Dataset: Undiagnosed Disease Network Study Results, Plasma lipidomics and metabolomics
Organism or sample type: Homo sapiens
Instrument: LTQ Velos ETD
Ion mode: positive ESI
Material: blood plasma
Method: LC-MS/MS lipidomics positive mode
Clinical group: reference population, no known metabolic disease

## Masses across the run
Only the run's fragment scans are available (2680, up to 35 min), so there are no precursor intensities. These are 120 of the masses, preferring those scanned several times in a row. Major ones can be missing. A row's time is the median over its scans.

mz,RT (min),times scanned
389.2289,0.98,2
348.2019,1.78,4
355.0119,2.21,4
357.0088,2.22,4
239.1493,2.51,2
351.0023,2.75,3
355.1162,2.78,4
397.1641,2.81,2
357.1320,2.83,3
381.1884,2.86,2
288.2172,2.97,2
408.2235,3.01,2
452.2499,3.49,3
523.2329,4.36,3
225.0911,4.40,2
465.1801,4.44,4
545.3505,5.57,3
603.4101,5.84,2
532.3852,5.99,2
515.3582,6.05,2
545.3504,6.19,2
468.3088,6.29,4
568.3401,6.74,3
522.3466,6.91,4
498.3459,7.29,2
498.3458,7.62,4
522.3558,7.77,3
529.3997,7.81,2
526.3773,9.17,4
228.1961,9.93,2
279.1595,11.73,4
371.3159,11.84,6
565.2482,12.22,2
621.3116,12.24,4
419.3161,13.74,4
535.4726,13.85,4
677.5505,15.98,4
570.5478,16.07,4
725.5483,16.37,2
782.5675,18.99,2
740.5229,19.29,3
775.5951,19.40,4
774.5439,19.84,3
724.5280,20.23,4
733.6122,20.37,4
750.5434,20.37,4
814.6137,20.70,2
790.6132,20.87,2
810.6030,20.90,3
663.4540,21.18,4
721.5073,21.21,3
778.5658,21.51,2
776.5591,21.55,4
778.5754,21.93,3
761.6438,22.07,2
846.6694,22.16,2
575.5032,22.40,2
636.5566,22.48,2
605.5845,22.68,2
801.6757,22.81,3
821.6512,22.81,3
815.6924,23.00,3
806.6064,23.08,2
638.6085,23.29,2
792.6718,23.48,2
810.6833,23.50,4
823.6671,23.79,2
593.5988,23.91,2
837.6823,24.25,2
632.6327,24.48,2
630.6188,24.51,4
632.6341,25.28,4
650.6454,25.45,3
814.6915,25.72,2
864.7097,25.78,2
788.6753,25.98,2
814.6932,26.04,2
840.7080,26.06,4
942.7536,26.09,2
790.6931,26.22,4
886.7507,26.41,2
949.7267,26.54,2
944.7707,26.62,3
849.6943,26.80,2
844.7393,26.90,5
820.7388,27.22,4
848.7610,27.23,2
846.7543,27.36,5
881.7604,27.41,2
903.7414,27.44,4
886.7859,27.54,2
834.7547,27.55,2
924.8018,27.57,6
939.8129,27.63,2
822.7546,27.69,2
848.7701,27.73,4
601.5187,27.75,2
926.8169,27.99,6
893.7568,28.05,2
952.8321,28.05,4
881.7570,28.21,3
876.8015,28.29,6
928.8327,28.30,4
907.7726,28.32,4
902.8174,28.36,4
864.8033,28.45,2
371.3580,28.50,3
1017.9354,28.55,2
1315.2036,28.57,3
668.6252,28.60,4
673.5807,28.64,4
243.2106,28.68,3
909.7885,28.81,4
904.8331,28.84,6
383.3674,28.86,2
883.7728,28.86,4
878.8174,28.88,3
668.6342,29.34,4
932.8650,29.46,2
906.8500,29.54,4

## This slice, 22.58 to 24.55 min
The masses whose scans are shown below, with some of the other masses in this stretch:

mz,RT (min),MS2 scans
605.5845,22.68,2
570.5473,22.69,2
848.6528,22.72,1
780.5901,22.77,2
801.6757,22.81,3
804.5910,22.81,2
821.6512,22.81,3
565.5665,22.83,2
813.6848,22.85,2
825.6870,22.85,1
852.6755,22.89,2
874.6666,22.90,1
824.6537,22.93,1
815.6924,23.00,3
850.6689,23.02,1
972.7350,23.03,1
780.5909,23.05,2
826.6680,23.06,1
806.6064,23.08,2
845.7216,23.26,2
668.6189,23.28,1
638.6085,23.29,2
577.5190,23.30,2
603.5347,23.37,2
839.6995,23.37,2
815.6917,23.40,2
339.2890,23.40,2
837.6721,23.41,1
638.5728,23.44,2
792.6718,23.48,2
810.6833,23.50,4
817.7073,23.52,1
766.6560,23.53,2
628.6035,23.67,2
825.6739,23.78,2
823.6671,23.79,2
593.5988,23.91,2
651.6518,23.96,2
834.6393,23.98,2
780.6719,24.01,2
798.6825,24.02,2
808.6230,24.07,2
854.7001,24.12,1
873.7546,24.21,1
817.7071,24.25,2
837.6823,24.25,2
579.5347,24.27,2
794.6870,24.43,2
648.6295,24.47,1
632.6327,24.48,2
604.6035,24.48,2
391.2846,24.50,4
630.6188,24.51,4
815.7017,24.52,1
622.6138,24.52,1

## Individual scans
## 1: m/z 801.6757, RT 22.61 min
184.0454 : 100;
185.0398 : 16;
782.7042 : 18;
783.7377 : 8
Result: Ion formula probably C46H92N2O6P+. The selected precursor is its M+2 isotope peak.

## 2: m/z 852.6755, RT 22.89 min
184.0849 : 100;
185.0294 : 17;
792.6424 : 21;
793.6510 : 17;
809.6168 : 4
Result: Ion formula probably C50H93NO7P+. The selected precursor is its M+2 isotope peak.

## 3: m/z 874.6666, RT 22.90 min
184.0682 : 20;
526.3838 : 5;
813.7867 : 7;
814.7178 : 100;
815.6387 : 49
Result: Ion formula probably C52H93NO7P+. This scan alone may not settle the call. Much of the strong signal is not assigned to this ion.

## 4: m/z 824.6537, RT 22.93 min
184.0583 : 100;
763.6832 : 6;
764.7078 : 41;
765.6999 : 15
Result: Ion formula probably C48H91NO7P+. This scan alone may not settle the call.

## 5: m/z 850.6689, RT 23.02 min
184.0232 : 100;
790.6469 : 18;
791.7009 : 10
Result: Ion formula probably C50H93NO7P+. This scan alone may not settle the call.

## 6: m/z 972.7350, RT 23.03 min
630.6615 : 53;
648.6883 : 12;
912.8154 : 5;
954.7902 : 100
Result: Ion formula probably C54H102NO13+. This scan alone may not settle the call.

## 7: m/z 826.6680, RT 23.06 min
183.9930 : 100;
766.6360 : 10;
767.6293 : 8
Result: Ion formula probably C48H93NO7P+. (p = 0.86). Likely class: Glycerophospholipids. This scan alone may not settle the call.
Peaks: 183.9930 C7H5O4P+• | 767.6293 C46H88O6P+

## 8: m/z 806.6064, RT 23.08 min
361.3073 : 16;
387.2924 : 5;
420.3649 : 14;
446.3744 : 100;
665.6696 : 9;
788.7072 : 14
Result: Ion formula probably C47H85NO7P+. (p = 0.51).
Peaks: 420.3649 C30H46N+ | 446.3744 C29H50O3+•

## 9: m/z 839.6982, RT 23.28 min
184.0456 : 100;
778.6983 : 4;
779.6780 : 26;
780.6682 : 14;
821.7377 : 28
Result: Ion formula probably C49H96N2O6P+. This scan alone may not settle the call. Much of the strong signal is not assigned to this ion.

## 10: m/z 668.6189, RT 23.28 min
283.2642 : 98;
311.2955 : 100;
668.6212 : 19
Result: Composition C41H82NO5+; not identified further. (p = 0.95).
Peaks: 283.2642 C18H35O2+ | 311.2955 C20H39O2+ | 668.6212 C41H82NO5+ precursor

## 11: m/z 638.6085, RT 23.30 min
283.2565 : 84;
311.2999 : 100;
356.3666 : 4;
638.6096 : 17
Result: Ion formula probably C40H80NO4+. Much of the strong signal is not assigned to this ion.

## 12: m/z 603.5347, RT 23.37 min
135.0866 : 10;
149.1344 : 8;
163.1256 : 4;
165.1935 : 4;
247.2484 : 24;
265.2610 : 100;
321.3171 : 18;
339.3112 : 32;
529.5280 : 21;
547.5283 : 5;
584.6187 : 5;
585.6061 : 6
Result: Ion formula probably C39H71O4+. This scan alone may not settle the call. Much of the strong signal is not assigned to this ion.

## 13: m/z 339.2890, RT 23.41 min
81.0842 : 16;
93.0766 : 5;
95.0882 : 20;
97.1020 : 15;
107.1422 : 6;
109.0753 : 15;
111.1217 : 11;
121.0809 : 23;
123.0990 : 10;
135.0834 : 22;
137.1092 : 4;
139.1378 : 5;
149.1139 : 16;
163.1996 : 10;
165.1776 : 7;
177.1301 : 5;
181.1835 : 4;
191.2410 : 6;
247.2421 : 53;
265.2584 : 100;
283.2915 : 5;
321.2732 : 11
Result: Ion C21H39O3+, likely [M+H]+ of C21H38O3; structure open. Much of the strong signal is not assigned to this ion.

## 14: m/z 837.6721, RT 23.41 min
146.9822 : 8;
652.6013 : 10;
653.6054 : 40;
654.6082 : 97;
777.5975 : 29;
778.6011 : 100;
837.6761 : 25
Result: Ion formula probably C47H93N2NaO6P+. The selected precursor is its M+2 isotope peak. (p = 0.63)

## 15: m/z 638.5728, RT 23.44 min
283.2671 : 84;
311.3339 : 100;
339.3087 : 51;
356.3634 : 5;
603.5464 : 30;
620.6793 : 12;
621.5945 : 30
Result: Ion formula probably C39H76NO5+. Much of the strong signal is not assigned to this ion.

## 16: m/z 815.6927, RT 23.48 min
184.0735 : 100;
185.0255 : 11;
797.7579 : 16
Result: Tentatively the lipid SM 42:2;O2 (C47H93N2O6P, [M+H]+). The selected precursor is its M+2 isotope peak. (p = 0.54)

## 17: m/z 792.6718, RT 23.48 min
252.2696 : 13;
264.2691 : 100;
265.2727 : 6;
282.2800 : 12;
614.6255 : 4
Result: Likely the lipid HexCer 42:2;O2 (C48H91NO8, [M+H-H2O]+). (p = 0.82).
Peaks: 252.2696 C17H34N+ | 264.2691 C18H34N+ | 282.2800 C18H36NO+ | 614.6255 C42H80NO+

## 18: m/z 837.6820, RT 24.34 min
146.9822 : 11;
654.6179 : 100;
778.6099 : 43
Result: Likely the lipid SM 42:1;O2 (C47H95N2O6P, [M+Na]+). (p = 0.83).
Peaks: 146.9822 C2H5NaO4P+ | 778.6099 C44H86NNaO6P+

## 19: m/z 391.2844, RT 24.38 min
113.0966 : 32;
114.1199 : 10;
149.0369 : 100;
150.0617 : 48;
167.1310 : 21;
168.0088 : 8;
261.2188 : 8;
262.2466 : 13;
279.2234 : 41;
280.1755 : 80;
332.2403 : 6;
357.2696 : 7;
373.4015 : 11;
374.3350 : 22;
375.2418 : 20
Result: Ion formula probably C24H39O4+. This scan alone may not settle the call. Much of the strong signal is not assigned to this ion.

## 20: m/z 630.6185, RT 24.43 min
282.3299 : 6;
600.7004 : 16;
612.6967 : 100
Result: Ion formula probably C42H80NO2+. This scan alone may not settle the call. Much of the strong signal is not assigned to this ion.

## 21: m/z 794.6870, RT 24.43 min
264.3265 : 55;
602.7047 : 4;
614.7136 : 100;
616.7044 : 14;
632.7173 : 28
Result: Composition C48H92NO7+; not identified further. This scan alone may not settle the call. Much of the strong signal is not assigned to this ion.

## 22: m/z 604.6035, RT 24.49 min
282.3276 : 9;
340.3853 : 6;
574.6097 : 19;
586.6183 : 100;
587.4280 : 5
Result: Likely inorganic or metal-containing ion. (p = 0.80)

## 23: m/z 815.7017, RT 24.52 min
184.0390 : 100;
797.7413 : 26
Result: Composition C47H96N2O6P+; not identified further.

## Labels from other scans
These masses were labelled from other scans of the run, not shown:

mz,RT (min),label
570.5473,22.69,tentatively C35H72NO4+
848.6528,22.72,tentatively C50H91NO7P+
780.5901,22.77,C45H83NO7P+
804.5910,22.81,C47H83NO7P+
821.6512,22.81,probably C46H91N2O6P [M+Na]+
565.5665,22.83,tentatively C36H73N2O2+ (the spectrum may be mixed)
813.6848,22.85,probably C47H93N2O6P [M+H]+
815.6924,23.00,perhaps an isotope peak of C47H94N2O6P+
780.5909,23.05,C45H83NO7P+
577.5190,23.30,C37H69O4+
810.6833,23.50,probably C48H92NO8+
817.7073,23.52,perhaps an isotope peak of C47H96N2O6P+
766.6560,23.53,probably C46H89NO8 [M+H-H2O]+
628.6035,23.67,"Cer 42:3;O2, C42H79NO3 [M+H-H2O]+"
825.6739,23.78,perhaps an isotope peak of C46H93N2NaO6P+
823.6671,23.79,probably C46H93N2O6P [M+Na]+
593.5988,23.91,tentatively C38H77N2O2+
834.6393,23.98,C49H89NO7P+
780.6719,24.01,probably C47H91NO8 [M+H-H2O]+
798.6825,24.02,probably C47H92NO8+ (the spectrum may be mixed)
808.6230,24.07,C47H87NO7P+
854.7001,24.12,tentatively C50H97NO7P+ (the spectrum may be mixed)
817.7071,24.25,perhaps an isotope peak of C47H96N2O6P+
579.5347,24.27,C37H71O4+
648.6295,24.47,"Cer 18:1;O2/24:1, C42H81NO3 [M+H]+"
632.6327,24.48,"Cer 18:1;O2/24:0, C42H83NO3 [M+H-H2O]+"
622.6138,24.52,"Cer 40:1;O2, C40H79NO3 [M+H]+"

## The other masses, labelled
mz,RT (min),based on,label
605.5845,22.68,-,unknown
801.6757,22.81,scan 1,perhaps an isotope peak of C46H92N2O6P+
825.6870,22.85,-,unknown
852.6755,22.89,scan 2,perhaps an isotope peak of C50H93NO7P+
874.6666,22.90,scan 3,tentatively C52H93NO7P+ (the spectrum may be mixed)
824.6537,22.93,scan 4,tentatively C48H91NO7P+
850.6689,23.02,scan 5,tentatively C50H93NO7P+
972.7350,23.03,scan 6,tentatively C54H102NO13+
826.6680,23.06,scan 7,tentatively C48H93NO7P+
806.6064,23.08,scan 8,tentatively C47H85NO7P+
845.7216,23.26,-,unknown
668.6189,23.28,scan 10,C41H82NO5+
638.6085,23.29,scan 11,tentatively C40H80NO4+ (the spectrum may be mixed)
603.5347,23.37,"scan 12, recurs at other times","tentatively C39H71O4+ (the spectrum may be mixed) (perhaps background, or a peak's tail)"
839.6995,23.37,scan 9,tentatively C49H96N2O6P+ (the spectrum may be mixed)
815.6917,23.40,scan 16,perhaps an isotope peak of C47H94N2O6P+
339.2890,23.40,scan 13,probably C21H38O3 [M+H]+ (the spectrum may be mixed)
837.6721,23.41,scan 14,perhaps an isotope peak of C47H93N2NaO6P+
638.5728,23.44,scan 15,tentatively C39H76NO5+ (the spectrum may be mixed)
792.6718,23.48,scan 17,"likely HexCer 42:2;O2, C48H91NO8 [M+H-H2O]+"
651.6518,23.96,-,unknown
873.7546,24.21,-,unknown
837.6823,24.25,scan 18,"likely SM 42:1;O2, C47H95N2O6P [M+Na]+"
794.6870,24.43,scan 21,probably C48H92NO7+ (the spectrum may be mixed)
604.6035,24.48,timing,probably [M+H-H2O]+ of the molecule that gives 622.6138 (Cer 40:1;O2)
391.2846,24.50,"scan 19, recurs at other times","tentatively C24H39O4+ (the spectrum may be mixed) (perhaps background, or a peak's tail)"
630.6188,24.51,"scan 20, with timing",probably [M+H-H2O]+ of the molecule that gives 648.6295 (Cer 18:1;O2/24:1)
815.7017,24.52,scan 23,probably C47H96N2O6P+

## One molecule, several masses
- At 24.47 min, 2 masses probably come from one molecule, Cer 18:1;O2/24:1 (C42H81NO3): 648.6295 [M+H]+ and 630.6188 [M+H-H2O]+.
- At 24.52 min, 2 masses probably come from one molecule, Cer 40:1;O2 (C40H79NO3): 622.6138 [M+H]+ and 604.6035 [M+H-H2O]+.